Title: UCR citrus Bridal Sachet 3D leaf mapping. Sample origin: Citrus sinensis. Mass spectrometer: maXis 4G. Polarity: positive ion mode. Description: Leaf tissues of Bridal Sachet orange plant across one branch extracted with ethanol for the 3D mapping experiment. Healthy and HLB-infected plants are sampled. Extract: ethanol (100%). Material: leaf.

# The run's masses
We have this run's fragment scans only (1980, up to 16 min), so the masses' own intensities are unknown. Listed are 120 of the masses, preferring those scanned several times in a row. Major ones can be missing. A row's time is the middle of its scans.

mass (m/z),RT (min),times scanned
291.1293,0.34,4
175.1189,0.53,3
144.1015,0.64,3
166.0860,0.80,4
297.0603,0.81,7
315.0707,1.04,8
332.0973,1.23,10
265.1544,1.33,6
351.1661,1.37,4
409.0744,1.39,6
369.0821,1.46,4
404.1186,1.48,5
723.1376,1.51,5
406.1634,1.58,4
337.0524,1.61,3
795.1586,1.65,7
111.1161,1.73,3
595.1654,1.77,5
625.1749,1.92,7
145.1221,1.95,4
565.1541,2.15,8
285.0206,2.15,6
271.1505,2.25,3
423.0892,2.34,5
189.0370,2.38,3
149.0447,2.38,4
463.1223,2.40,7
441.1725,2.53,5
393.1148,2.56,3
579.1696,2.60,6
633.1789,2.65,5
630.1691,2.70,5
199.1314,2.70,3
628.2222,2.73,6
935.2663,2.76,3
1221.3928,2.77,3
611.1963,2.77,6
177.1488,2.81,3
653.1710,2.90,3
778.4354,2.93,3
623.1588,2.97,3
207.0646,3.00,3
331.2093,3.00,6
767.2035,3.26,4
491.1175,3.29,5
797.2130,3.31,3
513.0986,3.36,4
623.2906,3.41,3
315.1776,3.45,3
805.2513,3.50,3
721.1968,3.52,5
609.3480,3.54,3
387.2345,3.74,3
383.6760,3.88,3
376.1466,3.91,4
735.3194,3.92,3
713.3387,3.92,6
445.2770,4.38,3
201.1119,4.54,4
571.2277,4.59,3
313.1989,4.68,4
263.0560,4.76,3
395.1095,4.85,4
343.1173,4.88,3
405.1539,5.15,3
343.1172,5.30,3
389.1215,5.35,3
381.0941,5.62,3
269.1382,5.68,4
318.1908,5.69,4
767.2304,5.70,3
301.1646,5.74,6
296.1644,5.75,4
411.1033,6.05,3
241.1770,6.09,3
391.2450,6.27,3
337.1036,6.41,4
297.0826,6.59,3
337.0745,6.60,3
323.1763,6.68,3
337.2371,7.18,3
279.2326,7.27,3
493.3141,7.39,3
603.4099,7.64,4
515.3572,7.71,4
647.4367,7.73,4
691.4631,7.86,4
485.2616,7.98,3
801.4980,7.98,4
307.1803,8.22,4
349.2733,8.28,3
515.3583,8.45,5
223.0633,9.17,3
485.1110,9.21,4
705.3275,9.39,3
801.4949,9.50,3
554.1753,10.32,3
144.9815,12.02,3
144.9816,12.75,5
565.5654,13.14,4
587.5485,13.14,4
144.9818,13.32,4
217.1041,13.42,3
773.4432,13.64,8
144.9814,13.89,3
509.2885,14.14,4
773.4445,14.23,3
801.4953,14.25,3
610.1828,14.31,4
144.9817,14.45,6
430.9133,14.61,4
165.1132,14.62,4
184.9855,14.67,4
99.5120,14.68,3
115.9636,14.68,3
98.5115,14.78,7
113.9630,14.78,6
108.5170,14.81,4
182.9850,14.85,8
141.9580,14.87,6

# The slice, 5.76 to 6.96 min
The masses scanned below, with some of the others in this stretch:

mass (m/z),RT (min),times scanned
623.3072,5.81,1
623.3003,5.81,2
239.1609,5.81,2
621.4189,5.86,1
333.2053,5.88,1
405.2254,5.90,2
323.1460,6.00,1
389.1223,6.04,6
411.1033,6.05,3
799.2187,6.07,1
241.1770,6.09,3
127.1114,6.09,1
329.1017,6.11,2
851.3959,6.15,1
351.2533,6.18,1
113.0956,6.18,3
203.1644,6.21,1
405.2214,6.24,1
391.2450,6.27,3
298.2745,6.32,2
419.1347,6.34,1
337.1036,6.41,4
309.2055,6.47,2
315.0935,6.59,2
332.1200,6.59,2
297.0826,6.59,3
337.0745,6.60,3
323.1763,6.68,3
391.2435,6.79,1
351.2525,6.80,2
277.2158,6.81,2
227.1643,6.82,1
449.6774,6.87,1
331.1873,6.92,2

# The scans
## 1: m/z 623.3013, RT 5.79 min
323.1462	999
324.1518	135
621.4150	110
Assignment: Tentative composition C30H48NaO12+. (p = 0.52)

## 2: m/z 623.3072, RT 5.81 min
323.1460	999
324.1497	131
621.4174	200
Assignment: Tentative composition C30H48NaO12+. (p = 0.52)

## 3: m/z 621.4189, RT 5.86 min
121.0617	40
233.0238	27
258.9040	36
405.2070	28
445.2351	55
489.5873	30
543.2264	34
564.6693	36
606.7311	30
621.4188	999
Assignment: The ion is C30H62NaO11+. Another ion of the same compound would help confirm this.

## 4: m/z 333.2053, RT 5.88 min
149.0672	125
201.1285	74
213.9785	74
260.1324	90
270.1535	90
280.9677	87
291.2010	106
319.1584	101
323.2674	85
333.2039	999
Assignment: Tentative composition C20H29O4+. A better scan would help confirm this.

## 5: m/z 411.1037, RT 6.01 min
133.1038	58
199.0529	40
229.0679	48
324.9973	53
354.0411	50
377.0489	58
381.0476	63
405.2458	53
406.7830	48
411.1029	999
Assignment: Tentative composition C20H20NaO8+. A better scan would help confirm this.

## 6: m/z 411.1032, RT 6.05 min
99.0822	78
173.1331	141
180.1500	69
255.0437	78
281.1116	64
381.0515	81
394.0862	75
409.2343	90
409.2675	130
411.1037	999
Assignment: Tentative composition C20H20NaO8+. A better scan would help confirm this.

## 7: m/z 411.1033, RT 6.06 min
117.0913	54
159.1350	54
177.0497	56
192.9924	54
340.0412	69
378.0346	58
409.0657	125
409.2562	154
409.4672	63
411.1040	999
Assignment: The ion is C20H20NaO8+. A better scan would help confirm this.

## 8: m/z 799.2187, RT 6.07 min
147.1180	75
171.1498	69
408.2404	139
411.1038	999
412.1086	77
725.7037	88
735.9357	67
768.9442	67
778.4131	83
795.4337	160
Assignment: The ion is C40H40NaO16+. A better scan would help confirm this. (p = 0.96)

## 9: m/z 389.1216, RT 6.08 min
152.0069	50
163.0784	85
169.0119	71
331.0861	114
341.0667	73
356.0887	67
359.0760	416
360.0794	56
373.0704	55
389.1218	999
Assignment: Ion C20H21O8+, likely [M+H]+ of C20H20O8; structure open. (p = 0.89).
Annotated peaks:
- 389.1218 C20H21O8+ (precursor)
- 359.0760 C18H15O8+ (loss of C2H6)
- 341.0667 C18H13O7+
- 169.0119 C7H5O5+
Candidates for C20H20O8 [M+H]+, with the chance of each:
- 5-Demethylnobiletin, COc1ccc(-c2cc(=O)c3c(O)c(OC)c(OC)c(OC)c3o2)cc1OC (10%)
- UNII-8YB4C23QVN, COc1ccc(-c2cc(=O)c3c(OC)c(OC)c(O)c(OC)c3o2)cc1OC (8%)
- COc1ccc(-c2cc(=O)c3c(OC)c(OC)c(OC)c(O)c3o2)cc1OC (8%)
- 4'-hydroxy-3',5,6,7,8-pentamethoxyflavone, COc1cc(-c2cc(=O)c3c(OC)c(OC)c(OC)c(OC)c3o2)ccc1O (4%)
- not listed (70%)

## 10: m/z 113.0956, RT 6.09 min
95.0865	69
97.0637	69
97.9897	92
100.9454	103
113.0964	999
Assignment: Ion C7H13O+, likely [M+H]+ of C7H12O; structure open.

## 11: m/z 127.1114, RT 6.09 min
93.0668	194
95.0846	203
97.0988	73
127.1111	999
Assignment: The ion is C8H15O+.

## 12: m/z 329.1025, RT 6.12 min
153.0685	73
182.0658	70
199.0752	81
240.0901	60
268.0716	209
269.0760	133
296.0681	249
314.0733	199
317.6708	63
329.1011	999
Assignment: Ion C18H17O6+, likely [M+H]+ of C18H16O6; structure open. (p = 0.73).
Annotated peaks:
- 329.1011 C18H17O6+ (precursor)
- 199.0752 C13H11O2+
- 153.0685 C12H9+
Candidates for C18H16O6 [M+H]+, with the chance of each:
- COc1cc(-c2cc(=O)oc3cc(O)ccc23)cc(OC)c1OC (10%)
- 3'-Hydroxy-5,7,4'-trimethoxy-4-phenylcoumarin, COc1cc(OC)c2c(-c3ccc(OC)c(O)c3)cc(=O)oc2c1 (8%)
- 3-hydroxy-2-(2,3,4-trimethoxyphenyl)chromen-4-one, COc1ccc(-c2oc3ccccc3c(=O)c2O)c(OC)c1OC (8%)
- not listed (74%)

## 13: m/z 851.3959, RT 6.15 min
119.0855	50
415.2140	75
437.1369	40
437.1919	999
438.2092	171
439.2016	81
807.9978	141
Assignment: Tentative composition C48H60NaO12+. A better scan would help confirm this. (p = 0.77).
Annotated peaks:
- 119.0855 C9H11+

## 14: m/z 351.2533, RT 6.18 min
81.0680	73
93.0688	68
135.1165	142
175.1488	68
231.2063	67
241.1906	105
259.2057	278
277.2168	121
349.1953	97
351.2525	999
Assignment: Tentative composition C21H35O4+.

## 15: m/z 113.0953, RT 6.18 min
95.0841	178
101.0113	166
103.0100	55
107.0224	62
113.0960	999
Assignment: Tentative composition C7H13O+.

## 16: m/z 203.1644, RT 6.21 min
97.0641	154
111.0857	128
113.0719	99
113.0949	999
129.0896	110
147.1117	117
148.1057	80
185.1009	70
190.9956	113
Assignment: Tentative composition C11H23O3+. (p = 0.86).
Annotated peaks:
- 129.0896 C7H13O2+ (loss of C4H10O)
- 113.0949 C7H13O+ (loss of C4H10O2)
- 97.0641 C6H9O+

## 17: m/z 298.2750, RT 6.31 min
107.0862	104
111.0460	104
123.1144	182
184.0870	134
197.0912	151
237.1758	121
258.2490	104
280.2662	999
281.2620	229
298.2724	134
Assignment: Tentative composition C18H36NO2+.

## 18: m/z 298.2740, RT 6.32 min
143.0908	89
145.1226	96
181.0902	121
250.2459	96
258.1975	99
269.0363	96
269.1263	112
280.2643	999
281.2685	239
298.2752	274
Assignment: The ion is C18H36NO2+. (p = 0.99).
Annotated peaks:
- 298.2752 C18H36NO2+ (precursor)
- 280.2643 C18H34NO+ (loss of H2O)
- 145.1226 C8H17O2+

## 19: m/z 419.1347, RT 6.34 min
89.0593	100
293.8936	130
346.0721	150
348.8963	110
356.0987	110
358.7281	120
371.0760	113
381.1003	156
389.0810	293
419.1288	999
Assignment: The ion is C21H23O9+. A better scan would help confirm this.

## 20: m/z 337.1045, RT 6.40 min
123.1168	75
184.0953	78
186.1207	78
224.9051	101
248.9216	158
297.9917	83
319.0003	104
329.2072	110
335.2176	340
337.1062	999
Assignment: Tentative composition C18H18NaO5+. Another ion of the same compound would help confirm this.

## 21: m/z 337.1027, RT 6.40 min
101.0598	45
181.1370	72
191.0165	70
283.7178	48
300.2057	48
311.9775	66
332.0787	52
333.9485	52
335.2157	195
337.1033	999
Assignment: Tentative composition C18H18NaO5+. Another ion of the same compound would help confirm this.

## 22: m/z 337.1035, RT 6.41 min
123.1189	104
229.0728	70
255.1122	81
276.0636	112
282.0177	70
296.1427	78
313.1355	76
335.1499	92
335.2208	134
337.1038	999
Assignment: Tentative composition C18H18NaO5+. Another ion of the same compound would help confirm this.

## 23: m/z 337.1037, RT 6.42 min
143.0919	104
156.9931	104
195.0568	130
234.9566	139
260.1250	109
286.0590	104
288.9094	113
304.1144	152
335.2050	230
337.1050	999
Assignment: Tentative composition C18H18NaO5+. Another ion of the same compound would help confirm this.

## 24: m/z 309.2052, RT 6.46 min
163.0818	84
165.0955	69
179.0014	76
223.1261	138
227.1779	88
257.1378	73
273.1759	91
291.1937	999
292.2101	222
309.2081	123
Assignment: Tentative composition C18H29O4+. (p = 0.60).
Annotated peaks:
- 309.2081 C18H29O4+ (precursor)
- 291.1937 C18H27O3+ (loss of H2O)
- 227.1779 C17H23+
Candidates for C18H28O4 [M+H]+, with the chance of each:
- C=CCC1OC2OC3(C)CCC4C(C)CCC(C1C)C24OO3 (19%)
- 4,5-dibutyl-2,3-dihydroxy-6-propylbenzoic acid, CCCCc1c(O)c(O)c(C(=O)O)c(CCC)c1CCCC (4%)
- not listed (77%)

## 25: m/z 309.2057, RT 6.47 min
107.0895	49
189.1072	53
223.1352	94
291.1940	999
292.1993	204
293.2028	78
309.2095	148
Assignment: Ion C18H29O4+, likely [M+H]+ of C18H28O4; structure open. (p = 0.82).
Annotated peaks:
- 291.1940 C18H27O3+ (loss of H2O)

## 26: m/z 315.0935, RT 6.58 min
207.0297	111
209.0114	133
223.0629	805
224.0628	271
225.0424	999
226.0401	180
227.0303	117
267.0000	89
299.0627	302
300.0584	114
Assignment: Reads as siloxane background ion. (p = 0.95)

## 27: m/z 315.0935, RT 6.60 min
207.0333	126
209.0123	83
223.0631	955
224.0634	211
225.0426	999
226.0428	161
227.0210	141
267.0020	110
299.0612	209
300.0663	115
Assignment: Reads as siloxane background ion. (p = 0.95)

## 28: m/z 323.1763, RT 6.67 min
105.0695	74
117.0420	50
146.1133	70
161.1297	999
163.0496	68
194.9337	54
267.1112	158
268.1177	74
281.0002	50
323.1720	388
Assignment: The ion is C20H23N2O2+. A better scan would help confirm this.

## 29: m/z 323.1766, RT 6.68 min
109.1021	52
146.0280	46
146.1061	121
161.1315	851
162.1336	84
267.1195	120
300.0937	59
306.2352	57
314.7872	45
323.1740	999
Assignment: Ion C20H23N2O2+, likely [M+H]+ of C20H22N2O2; structure open. A better scan would help confirm this. (p = 0.89).
Annotated peaks:
- 323.1740 C20H23N2O2+ (precursor)
- 161.1315 C12H17+
- 109.1021 C8H13+

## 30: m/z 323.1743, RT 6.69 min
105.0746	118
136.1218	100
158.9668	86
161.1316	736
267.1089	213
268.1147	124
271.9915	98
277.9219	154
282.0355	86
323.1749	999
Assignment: The ion is C20H23N2O2+. A better scan would help confirm this.

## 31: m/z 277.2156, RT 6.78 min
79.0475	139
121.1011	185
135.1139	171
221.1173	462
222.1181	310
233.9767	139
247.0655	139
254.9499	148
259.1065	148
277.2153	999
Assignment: The ion is C18H29O2+. A better scan would help confirm this. Some main peaks are unassigned, so the spectrum may be mixed.

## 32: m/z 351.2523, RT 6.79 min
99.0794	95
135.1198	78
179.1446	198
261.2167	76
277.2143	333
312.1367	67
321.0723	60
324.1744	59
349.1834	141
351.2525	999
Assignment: Tentative composition C21H35O4+.

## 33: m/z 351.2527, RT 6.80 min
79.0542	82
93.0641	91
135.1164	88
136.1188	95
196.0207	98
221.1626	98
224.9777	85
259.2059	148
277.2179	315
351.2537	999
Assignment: Tentative composition C21H35O4+.

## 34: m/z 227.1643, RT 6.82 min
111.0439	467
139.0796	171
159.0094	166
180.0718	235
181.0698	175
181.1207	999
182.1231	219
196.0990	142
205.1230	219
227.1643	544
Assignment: Tentative composition C13H23O3+. Some main peaks are unassigned, so the spectrum may be mixed.

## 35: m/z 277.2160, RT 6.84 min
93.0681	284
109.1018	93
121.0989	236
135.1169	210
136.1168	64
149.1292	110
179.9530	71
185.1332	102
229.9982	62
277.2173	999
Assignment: The ion is C18H29O2+.

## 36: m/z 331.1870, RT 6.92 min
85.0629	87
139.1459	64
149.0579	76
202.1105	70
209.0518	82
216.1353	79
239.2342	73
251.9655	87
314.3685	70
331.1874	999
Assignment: Tentative composition C20H27O4+. A better scan would help confirm this.

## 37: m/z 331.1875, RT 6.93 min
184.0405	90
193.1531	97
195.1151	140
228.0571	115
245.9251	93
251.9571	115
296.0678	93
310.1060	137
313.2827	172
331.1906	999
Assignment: Tentative composition C20H27O4+. A better scan would help confirm this.

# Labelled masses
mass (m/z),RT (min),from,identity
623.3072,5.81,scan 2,tentatively C30H48NaO12+
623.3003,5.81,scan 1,tentatively C30H48NaO12+
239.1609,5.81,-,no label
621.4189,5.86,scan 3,probably C30H62NaO11+
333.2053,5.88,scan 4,tentatively C20H29O4+
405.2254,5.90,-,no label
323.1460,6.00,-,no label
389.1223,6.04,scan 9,probably C20H20O8 [M+H]+
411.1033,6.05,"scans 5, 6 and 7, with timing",probably [M+Na]+ of the molecule that gives 389.1223 (C20H20O8)
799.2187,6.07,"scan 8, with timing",probably [2M+Na]+ of the molecule that gives 389.1223 (C20H20O8)
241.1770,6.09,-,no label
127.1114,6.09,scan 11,probably C8H15O+
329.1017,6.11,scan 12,probably C18H16O6 [M+H]+
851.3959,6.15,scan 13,tentatively C48H60NaO12+
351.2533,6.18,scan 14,tentatively C21H35O4+
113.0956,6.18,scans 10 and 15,probably C7H12O [M+H]+
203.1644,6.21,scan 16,tentatively C11H23O3+
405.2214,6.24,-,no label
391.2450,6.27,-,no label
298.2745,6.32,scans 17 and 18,tentatively C18H36NO2+
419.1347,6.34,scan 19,probably C21H23O9+
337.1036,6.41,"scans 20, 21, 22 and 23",tentatively C18H18NaO5+
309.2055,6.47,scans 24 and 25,probably C18H28O4 [M+H]+
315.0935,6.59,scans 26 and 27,probably a siloxane background ion
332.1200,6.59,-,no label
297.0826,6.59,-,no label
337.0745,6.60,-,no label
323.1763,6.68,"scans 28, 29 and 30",probably C20H22N2O2 [M+H]+
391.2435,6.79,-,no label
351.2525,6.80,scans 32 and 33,tentatively C21H35O4+
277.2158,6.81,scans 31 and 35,probably C18H29O2+ (the spectrum may be mixed)
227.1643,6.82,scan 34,tentatively C13H23O3+ (the spectrum may be mixed)
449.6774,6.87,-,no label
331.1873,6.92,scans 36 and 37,tentatively C20H27O4+

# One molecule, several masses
- At 6.04 min, 3 masses probably come from one molecule, C20H20O8: 389.1223 [M+H]+, 411.1033 [M+Na]+ and 799.2187 [2M+Na]+.